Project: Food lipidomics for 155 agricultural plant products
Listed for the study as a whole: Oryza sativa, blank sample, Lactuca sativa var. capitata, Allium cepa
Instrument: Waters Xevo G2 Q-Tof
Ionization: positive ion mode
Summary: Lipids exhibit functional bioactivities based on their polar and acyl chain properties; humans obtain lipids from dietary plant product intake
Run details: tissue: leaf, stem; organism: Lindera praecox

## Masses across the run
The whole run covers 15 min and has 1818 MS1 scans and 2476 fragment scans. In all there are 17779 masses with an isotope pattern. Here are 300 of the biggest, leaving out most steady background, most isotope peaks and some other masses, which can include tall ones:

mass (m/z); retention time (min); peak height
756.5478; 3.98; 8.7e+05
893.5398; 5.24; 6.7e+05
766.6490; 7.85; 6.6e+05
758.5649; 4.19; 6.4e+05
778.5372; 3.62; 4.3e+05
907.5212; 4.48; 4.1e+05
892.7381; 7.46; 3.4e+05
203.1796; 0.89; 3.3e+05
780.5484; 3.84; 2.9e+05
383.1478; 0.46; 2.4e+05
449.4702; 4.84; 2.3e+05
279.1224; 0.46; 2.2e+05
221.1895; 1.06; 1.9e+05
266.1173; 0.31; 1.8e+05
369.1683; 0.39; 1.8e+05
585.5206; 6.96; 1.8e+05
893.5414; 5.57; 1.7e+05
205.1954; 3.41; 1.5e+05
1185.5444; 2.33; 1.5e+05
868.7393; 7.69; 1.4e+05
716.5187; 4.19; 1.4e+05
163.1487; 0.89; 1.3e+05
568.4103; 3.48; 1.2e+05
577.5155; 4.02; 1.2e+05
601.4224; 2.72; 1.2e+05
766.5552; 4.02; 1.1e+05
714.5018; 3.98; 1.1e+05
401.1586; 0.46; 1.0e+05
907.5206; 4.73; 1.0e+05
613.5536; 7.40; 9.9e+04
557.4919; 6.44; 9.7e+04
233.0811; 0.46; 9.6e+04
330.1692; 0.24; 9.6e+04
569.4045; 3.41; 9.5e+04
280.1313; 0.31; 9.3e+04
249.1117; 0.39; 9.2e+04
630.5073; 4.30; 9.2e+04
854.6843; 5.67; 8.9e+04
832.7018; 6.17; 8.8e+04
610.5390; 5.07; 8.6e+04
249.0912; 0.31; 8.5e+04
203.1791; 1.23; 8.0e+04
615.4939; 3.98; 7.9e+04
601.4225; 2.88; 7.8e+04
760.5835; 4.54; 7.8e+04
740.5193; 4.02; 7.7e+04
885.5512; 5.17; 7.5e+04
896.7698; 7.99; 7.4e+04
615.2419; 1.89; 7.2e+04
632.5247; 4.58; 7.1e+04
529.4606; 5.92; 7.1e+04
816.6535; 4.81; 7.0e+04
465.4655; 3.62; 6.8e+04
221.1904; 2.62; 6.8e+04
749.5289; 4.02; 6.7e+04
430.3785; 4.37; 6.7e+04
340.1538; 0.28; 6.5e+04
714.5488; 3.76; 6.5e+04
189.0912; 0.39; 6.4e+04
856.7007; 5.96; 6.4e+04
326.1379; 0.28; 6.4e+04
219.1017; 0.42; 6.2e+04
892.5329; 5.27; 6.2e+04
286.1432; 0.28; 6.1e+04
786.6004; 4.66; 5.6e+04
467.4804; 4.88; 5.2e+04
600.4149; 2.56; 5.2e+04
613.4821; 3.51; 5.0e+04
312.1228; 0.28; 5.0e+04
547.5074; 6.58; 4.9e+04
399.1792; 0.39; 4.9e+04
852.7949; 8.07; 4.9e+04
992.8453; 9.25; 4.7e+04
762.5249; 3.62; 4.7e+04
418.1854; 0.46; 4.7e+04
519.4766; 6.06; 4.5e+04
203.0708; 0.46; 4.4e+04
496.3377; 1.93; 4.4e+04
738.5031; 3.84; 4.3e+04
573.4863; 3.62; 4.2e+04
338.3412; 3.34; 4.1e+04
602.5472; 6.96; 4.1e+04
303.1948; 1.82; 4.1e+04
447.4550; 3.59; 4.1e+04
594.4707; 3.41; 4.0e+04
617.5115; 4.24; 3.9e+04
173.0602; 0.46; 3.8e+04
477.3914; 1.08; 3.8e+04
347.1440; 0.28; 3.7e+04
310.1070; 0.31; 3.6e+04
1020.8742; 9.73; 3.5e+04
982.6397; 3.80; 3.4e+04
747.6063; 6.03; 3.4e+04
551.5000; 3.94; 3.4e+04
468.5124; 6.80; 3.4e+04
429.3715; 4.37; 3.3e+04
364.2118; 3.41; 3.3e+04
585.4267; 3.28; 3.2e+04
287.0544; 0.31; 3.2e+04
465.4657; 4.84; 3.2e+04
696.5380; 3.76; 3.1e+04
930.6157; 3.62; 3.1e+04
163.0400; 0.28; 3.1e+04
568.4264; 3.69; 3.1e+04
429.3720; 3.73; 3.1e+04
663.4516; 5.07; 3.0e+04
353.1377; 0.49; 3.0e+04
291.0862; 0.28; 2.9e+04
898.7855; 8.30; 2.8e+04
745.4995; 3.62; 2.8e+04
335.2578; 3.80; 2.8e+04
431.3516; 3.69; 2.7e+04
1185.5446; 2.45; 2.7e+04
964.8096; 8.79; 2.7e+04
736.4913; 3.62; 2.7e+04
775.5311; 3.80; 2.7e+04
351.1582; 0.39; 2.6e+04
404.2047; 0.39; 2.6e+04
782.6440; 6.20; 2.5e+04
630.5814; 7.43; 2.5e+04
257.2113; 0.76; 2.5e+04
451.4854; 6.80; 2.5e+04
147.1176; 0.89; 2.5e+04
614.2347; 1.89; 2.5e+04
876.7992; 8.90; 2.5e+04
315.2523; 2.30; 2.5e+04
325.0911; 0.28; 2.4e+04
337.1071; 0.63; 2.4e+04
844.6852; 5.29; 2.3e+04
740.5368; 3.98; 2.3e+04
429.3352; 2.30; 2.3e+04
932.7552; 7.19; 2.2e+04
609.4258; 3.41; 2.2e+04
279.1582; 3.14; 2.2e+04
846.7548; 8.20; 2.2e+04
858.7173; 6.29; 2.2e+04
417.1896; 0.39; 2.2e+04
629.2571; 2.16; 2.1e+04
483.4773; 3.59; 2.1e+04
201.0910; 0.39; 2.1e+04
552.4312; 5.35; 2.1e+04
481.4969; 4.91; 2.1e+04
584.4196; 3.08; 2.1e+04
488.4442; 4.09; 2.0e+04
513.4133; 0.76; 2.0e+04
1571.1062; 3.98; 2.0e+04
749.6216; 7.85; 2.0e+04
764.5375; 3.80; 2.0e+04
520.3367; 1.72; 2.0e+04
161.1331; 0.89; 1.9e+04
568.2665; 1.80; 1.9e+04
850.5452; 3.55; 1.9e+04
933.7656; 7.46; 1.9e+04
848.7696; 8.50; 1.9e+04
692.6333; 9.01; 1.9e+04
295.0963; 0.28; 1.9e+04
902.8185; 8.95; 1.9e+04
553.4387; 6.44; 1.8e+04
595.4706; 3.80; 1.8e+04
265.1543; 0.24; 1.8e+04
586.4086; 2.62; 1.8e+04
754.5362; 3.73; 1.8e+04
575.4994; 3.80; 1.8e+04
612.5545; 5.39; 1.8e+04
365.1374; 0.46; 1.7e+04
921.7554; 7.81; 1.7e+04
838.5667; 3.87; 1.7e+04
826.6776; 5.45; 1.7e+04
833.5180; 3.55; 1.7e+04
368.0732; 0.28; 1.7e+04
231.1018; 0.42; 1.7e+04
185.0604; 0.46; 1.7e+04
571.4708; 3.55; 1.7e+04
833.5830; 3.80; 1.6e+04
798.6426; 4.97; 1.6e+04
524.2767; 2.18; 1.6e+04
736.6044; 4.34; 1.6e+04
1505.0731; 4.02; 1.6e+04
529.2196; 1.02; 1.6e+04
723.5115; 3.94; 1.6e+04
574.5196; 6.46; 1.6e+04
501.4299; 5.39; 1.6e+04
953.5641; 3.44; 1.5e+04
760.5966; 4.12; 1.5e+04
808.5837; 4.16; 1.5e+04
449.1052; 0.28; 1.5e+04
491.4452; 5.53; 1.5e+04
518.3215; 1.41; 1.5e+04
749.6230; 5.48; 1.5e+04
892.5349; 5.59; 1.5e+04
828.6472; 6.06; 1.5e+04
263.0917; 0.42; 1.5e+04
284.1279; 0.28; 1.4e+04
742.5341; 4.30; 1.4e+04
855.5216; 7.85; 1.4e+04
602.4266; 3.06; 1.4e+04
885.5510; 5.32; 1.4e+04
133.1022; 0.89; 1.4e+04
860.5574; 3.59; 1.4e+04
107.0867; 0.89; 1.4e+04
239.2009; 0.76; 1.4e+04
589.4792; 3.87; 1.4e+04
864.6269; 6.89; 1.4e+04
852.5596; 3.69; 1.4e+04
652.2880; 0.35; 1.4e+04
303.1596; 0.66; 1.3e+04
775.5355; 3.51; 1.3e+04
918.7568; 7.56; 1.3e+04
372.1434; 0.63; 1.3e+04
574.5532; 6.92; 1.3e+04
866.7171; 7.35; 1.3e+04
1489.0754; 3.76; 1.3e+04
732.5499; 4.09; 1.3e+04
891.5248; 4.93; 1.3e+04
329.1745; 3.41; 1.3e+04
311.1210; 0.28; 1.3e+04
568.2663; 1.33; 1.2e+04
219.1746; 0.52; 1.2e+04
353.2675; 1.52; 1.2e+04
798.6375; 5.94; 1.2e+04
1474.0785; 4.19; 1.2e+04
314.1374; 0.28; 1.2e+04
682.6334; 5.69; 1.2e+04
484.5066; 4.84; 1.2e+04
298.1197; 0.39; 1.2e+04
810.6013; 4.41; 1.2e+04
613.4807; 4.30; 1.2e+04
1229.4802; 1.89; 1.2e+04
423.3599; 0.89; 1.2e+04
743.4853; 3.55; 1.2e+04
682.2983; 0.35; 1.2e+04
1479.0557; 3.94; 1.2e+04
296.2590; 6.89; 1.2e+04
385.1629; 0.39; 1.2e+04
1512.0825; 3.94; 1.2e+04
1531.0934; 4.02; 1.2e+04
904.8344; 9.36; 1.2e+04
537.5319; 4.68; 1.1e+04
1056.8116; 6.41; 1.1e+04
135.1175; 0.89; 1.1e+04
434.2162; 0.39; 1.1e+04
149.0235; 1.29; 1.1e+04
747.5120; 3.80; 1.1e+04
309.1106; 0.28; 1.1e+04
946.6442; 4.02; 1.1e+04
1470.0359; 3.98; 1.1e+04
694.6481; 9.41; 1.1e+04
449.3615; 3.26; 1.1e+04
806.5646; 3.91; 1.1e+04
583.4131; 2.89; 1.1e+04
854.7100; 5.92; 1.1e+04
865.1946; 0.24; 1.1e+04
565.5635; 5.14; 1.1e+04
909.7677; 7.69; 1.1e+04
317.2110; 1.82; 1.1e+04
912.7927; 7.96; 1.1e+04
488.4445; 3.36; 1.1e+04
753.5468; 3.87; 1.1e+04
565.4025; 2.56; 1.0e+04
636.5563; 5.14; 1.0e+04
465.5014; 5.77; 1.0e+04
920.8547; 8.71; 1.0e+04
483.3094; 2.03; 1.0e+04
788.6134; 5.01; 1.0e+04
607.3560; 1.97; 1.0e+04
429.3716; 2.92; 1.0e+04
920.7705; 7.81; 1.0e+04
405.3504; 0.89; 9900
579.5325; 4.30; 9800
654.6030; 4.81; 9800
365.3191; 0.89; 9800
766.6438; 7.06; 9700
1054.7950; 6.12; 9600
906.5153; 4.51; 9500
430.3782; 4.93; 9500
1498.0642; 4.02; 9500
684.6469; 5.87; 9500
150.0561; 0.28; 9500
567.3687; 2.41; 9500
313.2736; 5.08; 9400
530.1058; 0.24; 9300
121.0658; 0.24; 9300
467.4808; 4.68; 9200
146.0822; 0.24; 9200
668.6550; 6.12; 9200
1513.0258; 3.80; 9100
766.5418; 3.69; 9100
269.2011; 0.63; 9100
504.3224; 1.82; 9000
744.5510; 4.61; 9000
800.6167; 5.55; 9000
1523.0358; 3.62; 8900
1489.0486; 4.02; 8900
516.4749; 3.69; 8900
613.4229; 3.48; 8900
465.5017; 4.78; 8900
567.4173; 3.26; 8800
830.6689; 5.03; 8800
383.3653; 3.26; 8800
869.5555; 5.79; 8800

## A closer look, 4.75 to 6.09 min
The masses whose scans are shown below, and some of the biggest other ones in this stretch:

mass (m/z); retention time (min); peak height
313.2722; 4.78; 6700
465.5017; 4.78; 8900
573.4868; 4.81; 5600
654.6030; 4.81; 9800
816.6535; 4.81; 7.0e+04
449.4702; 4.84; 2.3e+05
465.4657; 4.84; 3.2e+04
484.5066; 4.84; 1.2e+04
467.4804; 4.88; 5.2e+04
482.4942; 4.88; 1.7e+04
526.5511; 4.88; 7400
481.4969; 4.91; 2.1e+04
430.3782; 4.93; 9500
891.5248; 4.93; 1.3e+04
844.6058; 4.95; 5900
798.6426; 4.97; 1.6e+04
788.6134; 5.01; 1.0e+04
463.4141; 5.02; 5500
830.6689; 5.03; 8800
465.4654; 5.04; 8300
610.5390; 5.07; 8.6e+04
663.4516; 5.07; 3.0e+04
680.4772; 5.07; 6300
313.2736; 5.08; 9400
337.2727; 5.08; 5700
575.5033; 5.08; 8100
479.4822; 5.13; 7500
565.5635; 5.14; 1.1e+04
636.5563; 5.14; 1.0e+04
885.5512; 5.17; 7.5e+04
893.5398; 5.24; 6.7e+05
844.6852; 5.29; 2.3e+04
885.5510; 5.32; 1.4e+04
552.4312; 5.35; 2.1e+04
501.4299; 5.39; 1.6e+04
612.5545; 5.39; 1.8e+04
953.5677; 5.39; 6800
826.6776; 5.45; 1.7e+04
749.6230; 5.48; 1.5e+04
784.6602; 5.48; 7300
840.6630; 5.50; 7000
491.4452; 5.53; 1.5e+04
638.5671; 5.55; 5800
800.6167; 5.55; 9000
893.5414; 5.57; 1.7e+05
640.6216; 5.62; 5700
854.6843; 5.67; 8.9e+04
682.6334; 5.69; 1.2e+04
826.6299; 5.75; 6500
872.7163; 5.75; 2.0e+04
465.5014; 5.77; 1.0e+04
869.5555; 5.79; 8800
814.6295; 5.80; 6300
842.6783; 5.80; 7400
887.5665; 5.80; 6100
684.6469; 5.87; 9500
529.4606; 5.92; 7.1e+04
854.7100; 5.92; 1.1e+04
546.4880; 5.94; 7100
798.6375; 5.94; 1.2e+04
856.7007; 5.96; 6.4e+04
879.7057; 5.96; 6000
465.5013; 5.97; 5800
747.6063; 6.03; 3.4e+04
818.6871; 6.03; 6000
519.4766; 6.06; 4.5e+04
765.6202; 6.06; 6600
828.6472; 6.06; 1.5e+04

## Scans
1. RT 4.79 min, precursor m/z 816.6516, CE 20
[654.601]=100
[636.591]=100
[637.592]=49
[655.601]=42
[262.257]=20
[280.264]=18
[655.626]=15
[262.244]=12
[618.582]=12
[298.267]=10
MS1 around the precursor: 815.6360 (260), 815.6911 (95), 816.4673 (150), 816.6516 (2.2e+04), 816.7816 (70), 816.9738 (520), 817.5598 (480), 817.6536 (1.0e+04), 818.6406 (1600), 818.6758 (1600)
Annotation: A weak lead: HexCer 40:1;O4, C46H89NO10, [M+H]+. (p = 0.64).
Peak formulas, by exact mass:
  280.264: C18H34NO+
  618.582: C40H76NO3+
  636.591: C40H78NO4+
  654.601: C40H80NO5+
  655.601: C44H79O3+
  655.626: C41H83O5+

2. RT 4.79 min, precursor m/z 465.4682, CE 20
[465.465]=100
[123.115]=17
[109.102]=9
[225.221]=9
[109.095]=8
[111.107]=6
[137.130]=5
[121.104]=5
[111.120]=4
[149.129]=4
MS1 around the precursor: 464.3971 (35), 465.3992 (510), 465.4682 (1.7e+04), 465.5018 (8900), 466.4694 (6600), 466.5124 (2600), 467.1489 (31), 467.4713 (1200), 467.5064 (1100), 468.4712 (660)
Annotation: Best ion formula, uncertain: C31H61O2+. A better scan would help confirm this.

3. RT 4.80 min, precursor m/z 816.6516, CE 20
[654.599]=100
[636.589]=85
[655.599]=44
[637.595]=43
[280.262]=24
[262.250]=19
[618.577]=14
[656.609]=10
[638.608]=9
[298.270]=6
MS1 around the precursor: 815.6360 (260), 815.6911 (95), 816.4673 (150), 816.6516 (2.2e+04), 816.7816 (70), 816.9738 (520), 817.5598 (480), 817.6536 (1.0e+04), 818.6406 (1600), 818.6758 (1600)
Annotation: A weak lead: HexCer 40:1;O4, C46H89NO10, [M+H]+. (p = 0.66).
Peak formulas, by exact mass:
  280.262: C18H34NO+
  618.577: C44H74O+•
  636.589: C40H78NO4+
  637.595: C44H77O2+
  638.608: C40H80NO4+
  654.599: C44H78O3+•

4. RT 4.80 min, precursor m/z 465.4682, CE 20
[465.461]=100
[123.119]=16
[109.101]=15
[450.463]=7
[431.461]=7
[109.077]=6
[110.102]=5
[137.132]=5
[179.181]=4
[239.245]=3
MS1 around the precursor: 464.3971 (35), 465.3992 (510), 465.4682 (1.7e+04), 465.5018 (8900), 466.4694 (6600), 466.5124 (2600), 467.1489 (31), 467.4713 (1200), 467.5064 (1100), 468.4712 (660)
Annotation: By mass alone: 137.132 C10H17+, 109.101 C8H13+.

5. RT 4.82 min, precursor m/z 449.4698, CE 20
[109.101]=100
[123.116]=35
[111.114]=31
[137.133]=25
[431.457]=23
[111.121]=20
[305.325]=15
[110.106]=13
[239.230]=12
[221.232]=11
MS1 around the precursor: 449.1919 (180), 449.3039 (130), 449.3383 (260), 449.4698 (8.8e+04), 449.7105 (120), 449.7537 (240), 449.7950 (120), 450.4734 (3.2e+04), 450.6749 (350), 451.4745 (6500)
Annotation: Best ion formula, uncertain: C31H61O+. May be an in-source fragment. (p = 0.73).
Peak formulas, by exact mass:
  109.101: C8H13+
  123.116: C9H15+
  137.133: C10H17+

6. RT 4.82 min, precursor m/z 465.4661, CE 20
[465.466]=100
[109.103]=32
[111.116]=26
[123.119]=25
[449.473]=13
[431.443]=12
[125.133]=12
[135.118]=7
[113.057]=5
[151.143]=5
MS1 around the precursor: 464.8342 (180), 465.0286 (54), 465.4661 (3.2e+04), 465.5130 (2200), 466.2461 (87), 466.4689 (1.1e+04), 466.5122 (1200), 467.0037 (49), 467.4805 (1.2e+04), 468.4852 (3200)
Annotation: Best ion formula, uncertain: C31H61O2+.

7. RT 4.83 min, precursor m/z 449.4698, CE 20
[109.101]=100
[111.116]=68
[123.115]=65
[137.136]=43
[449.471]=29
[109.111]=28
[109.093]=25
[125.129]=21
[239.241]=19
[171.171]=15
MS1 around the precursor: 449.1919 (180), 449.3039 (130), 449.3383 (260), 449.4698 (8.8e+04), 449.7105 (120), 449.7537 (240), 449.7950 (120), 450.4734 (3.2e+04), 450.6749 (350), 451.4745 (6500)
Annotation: Best ion formula, uncertain: C31H61O+. May be an in-source fragment.

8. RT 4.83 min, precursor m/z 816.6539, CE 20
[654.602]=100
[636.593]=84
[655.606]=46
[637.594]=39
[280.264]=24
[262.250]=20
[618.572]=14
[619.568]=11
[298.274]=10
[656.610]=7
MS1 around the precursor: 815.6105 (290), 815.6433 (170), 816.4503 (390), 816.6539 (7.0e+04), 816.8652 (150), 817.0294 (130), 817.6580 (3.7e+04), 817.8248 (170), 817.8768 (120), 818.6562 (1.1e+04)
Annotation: A weak lead: HexCer 40:1;O4, C46H89NO10, [M+H]+. (p = 0.65).
Peak formulas, by exact mass:
  280.264: C18H34NO+
  298.274: C18H36NO2+
  618.572: C44H74O+•
  619.568: C40H75O4+
  636.593: C40H78NO4+
  654.602: C40H80NO5+

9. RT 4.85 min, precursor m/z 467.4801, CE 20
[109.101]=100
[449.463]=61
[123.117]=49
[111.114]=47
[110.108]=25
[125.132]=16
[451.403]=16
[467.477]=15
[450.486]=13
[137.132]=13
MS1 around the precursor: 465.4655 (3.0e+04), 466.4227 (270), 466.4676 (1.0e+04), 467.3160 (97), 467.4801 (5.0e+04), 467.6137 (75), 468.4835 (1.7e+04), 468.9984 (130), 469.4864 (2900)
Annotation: By mass alone: 125.132 C9H17+, 123.117 C9H15+, 109.101 C8H13+.

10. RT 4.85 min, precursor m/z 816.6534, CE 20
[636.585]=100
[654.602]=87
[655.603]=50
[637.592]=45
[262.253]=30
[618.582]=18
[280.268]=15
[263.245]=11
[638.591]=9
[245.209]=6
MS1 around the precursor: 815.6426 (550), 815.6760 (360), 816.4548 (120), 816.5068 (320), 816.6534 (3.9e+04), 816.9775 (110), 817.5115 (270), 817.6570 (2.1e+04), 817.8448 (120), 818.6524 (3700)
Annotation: A weak lead: HexCer 40:1;O4, C46H89NO10, [M+H]+. (p = 0.65).
Peak formulas, by exact mass:
  262.253: C18H32N+
  618.582: C40H76NO3+
  636.585: C44H76O2+•
  637.592: C44H77O2+
  654.602: C40H80NO5+
  655.603: C44H79O3+

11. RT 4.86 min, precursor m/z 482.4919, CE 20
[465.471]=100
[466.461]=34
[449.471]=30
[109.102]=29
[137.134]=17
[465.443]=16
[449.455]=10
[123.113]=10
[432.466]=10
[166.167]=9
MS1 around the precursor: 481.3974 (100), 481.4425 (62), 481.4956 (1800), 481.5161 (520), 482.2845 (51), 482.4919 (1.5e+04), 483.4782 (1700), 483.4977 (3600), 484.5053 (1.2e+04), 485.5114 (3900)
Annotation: Best ion formula, uncertain: C31H64NO2+. This ion alone may not settle the call.

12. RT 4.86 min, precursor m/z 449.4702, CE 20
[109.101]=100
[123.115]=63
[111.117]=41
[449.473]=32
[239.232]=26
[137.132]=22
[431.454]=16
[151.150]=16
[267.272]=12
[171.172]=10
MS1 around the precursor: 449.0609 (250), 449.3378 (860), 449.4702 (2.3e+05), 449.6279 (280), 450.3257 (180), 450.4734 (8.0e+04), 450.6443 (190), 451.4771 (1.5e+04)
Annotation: Best ion formula, uncertain: C31H61O+. May be an in-source fragment. (p = 0.72).
Peak formulas, by exact mass:
  109.101: C8H13+
  111.117: C8H15+
  137.132: C10H17+
  449.473: precursor

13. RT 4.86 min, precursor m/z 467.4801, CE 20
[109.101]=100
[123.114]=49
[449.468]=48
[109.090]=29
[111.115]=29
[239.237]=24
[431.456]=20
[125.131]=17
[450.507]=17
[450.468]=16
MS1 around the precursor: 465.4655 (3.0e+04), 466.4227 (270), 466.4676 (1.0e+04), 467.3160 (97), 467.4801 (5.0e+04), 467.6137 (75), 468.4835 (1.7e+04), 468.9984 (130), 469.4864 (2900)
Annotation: Mass differences fit H2O to 449.468. By mass alone: 109.101 C8H13+.

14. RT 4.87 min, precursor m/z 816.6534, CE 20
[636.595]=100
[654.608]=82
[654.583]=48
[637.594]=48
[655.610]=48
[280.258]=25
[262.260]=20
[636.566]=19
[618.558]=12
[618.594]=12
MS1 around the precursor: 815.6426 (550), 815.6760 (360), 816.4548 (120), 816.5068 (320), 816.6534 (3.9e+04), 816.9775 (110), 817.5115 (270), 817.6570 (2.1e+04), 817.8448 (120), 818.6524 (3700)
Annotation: A weak lead: HexCer 40:1;O4, C46H89NO10, [M+H]+. (p = 0.62).
Peak formulas, by exact mass:
  618.558: C40H74O4+•
  636.595: C40H78NO4+
  637.594: C44H77O2+
  654.583: C43H76NO3+

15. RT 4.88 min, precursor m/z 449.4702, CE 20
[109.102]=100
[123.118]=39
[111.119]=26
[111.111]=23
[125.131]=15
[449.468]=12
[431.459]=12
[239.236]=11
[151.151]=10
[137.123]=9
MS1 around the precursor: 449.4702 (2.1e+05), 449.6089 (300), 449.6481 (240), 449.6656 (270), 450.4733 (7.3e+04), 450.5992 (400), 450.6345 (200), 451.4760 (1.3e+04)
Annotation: Best ion formula, uncertain: C31H61O+. May be an in-source fragment. (p = 0.72).
Peak formulas, by exact mass:
  109.102: C8H13+
  123.118: C9H15+
  239.236: C16H31O+
  431.459: C31H59+ (loss of H2O)
  449.468: precursor

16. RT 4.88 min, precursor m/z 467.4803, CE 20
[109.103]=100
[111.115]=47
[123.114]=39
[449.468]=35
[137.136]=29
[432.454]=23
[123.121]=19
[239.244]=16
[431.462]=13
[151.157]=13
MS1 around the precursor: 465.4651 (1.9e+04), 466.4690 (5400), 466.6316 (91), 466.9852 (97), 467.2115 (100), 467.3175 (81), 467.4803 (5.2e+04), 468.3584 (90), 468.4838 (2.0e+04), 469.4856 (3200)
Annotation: Best ion formula, uncertain: C31H63O2+. Some main peaks are unassigned, so the spectrum may be mixed.

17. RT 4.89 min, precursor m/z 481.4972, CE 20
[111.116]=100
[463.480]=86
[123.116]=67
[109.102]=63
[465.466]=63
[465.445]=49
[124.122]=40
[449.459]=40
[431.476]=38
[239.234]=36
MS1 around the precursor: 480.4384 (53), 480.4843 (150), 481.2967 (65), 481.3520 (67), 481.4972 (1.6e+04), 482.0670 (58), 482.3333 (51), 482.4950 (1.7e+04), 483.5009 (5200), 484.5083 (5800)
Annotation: By mass alone: 123.116 C9H15+, 111.116 C8H15+.

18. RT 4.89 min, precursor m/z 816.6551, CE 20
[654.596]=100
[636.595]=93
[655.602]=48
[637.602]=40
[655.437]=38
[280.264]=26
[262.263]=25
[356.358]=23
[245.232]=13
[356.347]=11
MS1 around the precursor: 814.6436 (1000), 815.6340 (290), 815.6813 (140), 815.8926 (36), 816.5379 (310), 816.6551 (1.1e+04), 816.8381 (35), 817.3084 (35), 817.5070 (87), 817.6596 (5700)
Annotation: Best ion formula, uncertain: C46H90NO10+. (p = 0.66).
Peak formulas, by exact mass:
  280.264: C18H34NO+
  636.595: C40H78NO4+
  654.596: C44H78O3+•

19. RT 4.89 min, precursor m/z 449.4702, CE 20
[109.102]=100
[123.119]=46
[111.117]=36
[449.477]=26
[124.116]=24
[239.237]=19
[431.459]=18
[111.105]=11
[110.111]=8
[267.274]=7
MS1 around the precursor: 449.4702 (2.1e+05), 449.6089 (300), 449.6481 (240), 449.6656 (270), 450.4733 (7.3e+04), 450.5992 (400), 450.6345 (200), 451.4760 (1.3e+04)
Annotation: Comes out with scan 16, and together they fit one molecule, C31H62O2, as [M+H]+ there and [M+H-H2O]+ here. So this ion is probably C31H61O+.
Peak formulas, by exact mass:
  109.102: C8H13+
  111.117: C8H15+
  239.237: C16H31O+
  431.459: C31H59+ (loss of H2O)
  449.477: precursor

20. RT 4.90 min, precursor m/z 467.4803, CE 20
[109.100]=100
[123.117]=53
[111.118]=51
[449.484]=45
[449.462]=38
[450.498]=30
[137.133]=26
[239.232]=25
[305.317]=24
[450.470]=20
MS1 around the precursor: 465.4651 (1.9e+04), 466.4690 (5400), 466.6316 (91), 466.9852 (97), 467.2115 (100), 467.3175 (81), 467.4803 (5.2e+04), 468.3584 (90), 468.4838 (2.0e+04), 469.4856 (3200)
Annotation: Candidate ion formulas, none certain: C31H63O2+ 0.36. By mass alone: 137.133 C10H17+, 123.117 C9H15+, 111.118 C8H15+.

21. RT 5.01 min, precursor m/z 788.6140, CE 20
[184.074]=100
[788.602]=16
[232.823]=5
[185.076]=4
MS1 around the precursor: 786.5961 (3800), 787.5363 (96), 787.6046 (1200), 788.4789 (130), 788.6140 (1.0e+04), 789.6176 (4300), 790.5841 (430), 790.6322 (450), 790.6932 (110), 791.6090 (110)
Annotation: Fragments are those of a phosphatidylcholine. Mass fits PC 36:1, C44H86NO8P, as [M+H]+. Sum composition; the individual chains are not resolved.
Peak formulas, by exact mass:
  184.074: C5H15NO4P+

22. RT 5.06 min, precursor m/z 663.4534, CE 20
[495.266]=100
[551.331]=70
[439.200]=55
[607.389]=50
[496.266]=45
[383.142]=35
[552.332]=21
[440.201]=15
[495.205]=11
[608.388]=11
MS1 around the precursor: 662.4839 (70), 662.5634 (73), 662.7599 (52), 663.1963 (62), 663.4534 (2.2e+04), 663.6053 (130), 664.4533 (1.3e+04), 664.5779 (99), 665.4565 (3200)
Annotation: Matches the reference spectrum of Tris(2,4-di-tert-butylphenyl)phosphate. Formula C42H63O4P, ion [M+H]+, structure CC(C)(C)c1ccc(OP(=O)(Oc2ccc(C(C)(C)C)cc2C(C)(C)C)Oc2ccc(C(C)(C)C)cc2C(C)(C)C)c(C(C)(C)C)c1. (Organic acids and derivatives / Organic phosphoric acids and derivatives).
Peak formulas, by exact mass:
  383.142: C22H24O4P+
  495.266: C30H40O4P+
  551.331: C34H48O4P+
  607.389: C38H56O4P+ (loss of C4H8)

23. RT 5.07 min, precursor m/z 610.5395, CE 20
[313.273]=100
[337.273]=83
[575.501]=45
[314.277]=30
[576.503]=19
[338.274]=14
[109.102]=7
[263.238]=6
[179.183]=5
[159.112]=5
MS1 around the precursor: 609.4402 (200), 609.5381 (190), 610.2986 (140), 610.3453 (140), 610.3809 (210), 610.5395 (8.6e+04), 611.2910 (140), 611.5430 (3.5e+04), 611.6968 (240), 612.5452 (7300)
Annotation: Level 3: DG 16:0_18:2 | C37H68O5 | [M+NH4]+. Double-bond positions are not determined.
Peak formulas, by exact mass:
  109.102: C8H13+
  263.238: C18H31O+
  313.273: C19H37O3+
  337.273: C21H37O3+
  575.501: C37H67O4+ (loss of H2O + NH3)

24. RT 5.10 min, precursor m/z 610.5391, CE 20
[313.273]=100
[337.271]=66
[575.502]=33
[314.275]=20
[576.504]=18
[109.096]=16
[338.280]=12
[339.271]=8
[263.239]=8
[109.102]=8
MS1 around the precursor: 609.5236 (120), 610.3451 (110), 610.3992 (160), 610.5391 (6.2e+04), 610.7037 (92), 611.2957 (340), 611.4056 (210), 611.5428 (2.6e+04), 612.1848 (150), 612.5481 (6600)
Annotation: The fragments point to diacylglycerol: DG 16:0_18:2, C37H68O5, [M+NH4]+.
Peak formulas, by exact mass:
  109.102: C8H13+
  313.273: C19H37O3+
  575.502: C37H67O4+ (loss of H2O + NH3)

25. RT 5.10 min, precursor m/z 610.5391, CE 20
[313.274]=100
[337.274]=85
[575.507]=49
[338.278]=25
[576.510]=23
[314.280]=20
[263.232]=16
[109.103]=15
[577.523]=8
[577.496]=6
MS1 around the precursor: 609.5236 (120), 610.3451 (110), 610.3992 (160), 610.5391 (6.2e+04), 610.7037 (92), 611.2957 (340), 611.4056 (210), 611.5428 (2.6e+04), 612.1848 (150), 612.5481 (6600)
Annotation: Lipid: DG 16:0_18:2 (C37H68O5, [M+NH4]+).
Peak formulas, by exact mass:
  313.274: C19H37O3+
  337.274: C21H37O3+
  575.507: C37H67O4+ (loss of H2O + NH3)

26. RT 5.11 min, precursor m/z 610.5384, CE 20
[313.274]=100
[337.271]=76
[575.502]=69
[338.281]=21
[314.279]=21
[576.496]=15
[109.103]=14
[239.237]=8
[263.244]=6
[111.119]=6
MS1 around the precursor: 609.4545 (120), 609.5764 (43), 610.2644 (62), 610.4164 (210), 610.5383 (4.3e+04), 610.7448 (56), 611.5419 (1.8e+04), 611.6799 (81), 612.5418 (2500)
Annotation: DG 16:0_18:2, C37H68O5, [M+NH4]+; diacylglycerol by its class-specific fragments. Chain lengths come from the fragments; sn-positions and double-bond positions are open.
Peak formulas, by exact mass:
  239.237: C16H31O+
  313.274: C19H37O3+
  575.502: C37H67O4+ (loss of H2O + NH3)
  576.496: C36H66NO4+

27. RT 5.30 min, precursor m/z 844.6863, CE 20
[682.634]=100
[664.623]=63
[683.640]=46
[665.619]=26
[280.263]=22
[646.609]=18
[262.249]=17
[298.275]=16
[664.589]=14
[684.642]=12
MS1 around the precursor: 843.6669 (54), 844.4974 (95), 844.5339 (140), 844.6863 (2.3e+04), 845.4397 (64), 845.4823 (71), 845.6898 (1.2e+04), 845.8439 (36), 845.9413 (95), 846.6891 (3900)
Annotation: C48H94NO10+; most likely C48H93NO10 as [M+H]+. No structure assigned. (p = 0.93). Class: Sphingolipids.
Peak formulas, by exact mass:
  280.263: C18H34NO+
  298.275: C18H36NO2+
  646.609: C46H78O+•
  664.589: C41H78NO5+
  664.623: C42H82NO4+
  665.619: C46H81O2+
  682.634: C42H84NO5+

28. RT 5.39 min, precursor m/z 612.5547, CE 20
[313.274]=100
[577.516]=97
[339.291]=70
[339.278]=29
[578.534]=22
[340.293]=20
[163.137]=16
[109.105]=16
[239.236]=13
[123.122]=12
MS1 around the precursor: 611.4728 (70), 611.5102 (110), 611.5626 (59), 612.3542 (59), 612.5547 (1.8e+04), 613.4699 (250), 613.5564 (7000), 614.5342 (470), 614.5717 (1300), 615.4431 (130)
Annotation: Ion formula C37H74NO5+; adduct and structure open. (p = 1.00). Class: Glycerolipids.
Peak formulas, by exact mass:
  239.236: C16H31O+
  313.274: C19H37O3+
  339.291: C21H39O3+
  577.516: C37H69O4+ (loss of H2O + NH3)

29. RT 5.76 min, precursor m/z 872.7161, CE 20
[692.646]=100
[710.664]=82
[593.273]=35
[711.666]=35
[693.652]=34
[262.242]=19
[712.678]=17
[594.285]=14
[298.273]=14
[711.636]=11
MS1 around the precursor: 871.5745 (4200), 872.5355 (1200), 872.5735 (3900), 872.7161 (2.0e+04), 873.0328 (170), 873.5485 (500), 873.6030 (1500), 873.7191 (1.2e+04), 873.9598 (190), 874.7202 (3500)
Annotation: C50H98NO10+; most likely C50H97NO10 as [M+H]+. No structure assigned. (p = 0.94).
Peak formulas, by exact mass:
  298.273: C18H36NO2+
  692.646: C48H84O2+•
  710.664: C44H88NO5+
  712.678: C44H90NO5+

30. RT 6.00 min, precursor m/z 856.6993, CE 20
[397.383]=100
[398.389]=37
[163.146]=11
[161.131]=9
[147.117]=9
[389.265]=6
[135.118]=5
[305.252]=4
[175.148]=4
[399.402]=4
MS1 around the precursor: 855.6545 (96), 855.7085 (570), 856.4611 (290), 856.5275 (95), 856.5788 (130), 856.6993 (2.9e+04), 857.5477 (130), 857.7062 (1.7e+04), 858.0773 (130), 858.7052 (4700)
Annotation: [M+NH4]+ of C53H90O7; a weak lead is CCCCCC=CCC=CCCCCCCCC(=O)OCC1OC(OC2CCC3(C)C(=CCC4C3CCC3(C)C(C(C)CCC(CC)C(C)C)CCC43)C2)C(O)C(O)C1O or something close to it. (p = 0.62). Class: Steroids and steroid derivatives.
Peak formulas, by exact mass:
  147.117: C11H15+
  175.148: C13H19+
  397.383: C29H49+

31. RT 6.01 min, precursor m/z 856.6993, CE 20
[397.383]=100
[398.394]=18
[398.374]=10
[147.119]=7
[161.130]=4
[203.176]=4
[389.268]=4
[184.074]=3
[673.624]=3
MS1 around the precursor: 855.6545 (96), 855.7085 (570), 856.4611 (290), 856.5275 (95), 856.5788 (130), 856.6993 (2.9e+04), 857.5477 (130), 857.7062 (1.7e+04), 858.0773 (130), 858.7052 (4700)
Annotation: CCCCCC=CCC=CCCCCCCCC(=O)OCC1OC(OC2CCC3(C)C(=CCC4C3CCC3(C)C(C(C)CCC(CC)C(C)C)CCC43)C2)C(O)C(O)C1O or a close isomer (C53H90O7, [M+NH4]+). (p = 0.93). Class: Steroids and steroid derivatives. A better scan would help confirm this.
Structure candidates for C53H90O7 [M+NH4]+, most likely first:
  CCCCCC=CCC=CCCCCCCCC(=O)OCC1OC(OC2CCC3(C)C(=CCC4C3CCC3(C)C(C(C)CCC(CC)C(C)C)CCC43)C2)C(O)C(O)C1O: 0.26
  CCCCCCC=CCC=CCCCCCCC(=O)OCC1OC(OC2CCC3(C)C(=CCC4C3CCC3(C)C(C(C)CCC(CC)C(C)C)CCC43)C2)C(O)C(O)C1O: 0.04
  CCCCCCC=CCC=CCCCCCCCC(=O)OCC1OC(OC2CCC3(C)C(=CCC4C3CCC3(C)C(C(C)CCC(C)C(C)C)CCC43)C2)C(O)C(O)C1O: 0.04
  not listed: 0.66
Peak formulas, by exact mass:
  397.383: C29H49+

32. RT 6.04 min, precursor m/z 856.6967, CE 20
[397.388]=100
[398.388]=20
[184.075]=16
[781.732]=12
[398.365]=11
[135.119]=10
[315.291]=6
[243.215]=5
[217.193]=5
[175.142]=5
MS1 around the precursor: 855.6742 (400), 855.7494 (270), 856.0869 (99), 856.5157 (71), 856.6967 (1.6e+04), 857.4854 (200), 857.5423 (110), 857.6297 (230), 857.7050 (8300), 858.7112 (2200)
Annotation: Ion formula C53H94NO7+; adduct and structure open. A better scan would help confirm this.

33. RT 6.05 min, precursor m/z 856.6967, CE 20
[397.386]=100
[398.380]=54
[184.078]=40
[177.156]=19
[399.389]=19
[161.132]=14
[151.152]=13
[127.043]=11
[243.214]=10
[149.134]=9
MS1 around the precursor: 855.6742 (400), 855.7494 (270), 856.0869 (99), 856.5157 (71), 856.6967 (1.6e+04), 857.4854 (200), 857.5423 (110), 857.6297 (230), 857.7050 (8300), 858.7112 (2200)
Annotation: Ion formula C53H94NO7+; adduct and structure open. A better scan would help confirm this.

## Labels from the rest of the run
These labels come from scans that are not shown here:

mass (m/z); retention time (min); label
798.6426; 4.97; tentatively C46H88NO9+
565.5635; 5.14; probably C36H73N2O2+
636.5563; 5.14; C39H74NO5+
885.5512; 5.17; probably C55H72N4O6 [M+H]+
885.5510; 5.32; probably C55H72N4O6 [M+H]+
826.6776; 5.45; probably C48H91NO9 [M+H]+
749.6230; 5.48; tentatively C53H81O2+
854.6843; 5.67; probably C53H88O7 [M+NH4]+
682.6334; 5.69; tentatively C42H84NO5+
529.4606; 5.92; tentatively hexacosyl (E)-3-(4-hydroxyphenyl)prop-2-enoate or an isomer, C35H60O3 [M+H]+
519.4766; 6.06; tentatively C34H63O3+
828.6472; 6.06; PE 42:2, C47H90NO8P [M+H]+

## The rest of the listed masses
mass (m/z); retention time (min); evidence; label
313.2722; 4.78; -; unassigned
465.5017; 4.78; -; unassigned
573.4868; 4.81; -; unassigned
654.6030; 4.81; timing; probably an in-source fragment of the molecule that gives 816.6535 (tentatively HexCer 40:1;O4)
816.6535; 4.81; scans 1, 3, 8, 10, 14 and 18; tentatively HexCer 40:1;O4, C46H89NO10 [M+H]+
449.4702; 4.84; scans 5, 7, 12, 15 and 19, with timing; probably [M+H-H2O]+ of the molecule that gives 467.4804 (tentatively C31H62O2)
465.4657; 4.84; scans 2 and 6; tentatively C31H61O2+
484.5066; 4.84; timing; probably [M+NH4]+ of the molecule that gives 467.4804 (tentatively C31H62O2)
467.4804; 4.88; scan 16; tentatively C31H63O2+ (the spectrum may be mixed), which with 484.5066 and 449.4702 fits [M+H]+ of C31H62O2
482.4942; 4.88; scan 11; tentatively C31H64NO2+
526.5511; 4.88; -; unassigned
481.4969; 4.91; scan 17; unassigned
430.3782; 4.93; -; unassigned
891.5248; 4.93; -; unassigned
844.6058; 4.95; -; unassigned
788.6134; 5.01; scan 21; PC 36:1, C44H86NO8P [M+H]+
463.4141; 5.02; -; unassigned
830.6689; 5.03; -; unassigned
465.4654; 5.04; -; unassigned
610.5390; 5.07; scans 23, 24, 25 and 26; DG 16:0_18:2, C37H68O5 [M+NH4]+
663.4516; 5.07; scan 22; putatively Tris(2,4-di-tert-butylphenyl)phosphate, C42H63O4P [M+H]+, usually a lab contaminant
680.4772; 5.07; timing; probably [M+NH4]+ of the molecule that gives 663.4516 (putatively Tris(2,4-di-tert-butylphenyl)phosphate), usually a lab contaminant
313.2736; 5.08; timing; probably an in-source fragment of the molecule that gives 610.5390 (DG 16:0_18:2)
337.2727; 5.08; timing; probably an in-source fragment of the molecule that gives 610.5390 (DG 16:0_18:2)
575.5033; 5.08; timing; probably [M+H-H2O]+ of the molecule that gives 610.5390 (DG 16:0_18:2)
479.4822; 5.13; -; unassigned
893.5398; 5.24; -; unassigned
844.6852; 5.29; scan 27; probably C48H93NO10 [M+H]+
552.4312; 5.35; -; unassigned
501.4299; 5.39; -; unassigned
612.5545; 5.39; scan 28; C37H74NO5+
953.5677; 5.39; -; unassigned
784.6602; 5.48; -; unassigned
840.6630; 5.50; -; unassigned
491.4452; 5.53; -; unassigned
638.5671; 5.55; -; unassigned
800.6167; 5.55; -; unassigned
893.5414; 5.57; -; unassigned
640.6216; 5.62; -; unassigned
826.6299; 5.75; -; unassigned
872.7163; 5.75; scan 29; probably C50H97NO10 [M+H]+
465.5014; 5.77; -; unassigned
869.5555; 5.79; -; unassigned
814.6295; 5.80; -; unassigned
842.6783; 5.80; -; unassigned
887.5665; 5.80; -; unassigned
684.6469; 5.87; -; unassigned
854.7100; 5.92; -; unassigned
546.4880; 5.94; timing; probably [M+NH4]+ of the molecule that gives 529.4606 (C35H60O3)
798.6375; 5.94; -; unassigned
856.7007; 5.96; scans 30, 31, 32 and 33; likely CCCCCC=CCC=CCCCCCCCC(=O)OCC1OC(OC2CCC3(C)C(=CCC4C3CCC3(C)C(C(C)CCC(CC)C(C)C)CCC43)C2)C(O)C(O)C1O or an isomer, C53H90O7 [M+NH4]+
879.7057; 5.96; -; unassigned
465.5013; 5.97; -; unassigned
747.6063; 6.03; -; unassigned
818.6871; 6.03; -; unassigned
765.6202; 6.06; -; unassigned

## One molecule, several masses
- At 4.81 min, 2 masses probably come from one molecule, tentatively HexCer 40:1;O4 (C46H89NO10): 816.6535 [M+H]+ and 654.6030 fragment.
- At 4.88 min, 3 masses probably come from one molecule, C31H62O2: 467.4804 [M+H]+, 484.5066 [M+NH4]+ and 449.4702 [M+H-H2O]+.
- At 5.07 min, 4 masses probably come from one molecule, DG 16:0_18:2 (C37H68O5): 610.5390 [M+NH4]+, 575.5033 [M+H-H2O]+, 313.2736 fragment and 337.2727 fragment.
- At 5.07 min, 2 masses probably come from one molecule, putatively Tris(2,4-di-tert-butylphenyl)phosphate (C42H63O4P), usually a lab contaminant: 663.4516 [M+H]+ and 680.4772 [M+NH4]+.
- At 5.92 min, 2 masses probably come from one molecule, tentatively hexacosyl (E)-3-(4-hydroxyphenyl)prop-2-enoate or an isomer (C35H60O3): 529.4606 [M+H]+ and 546.4880 [M+NH4]+.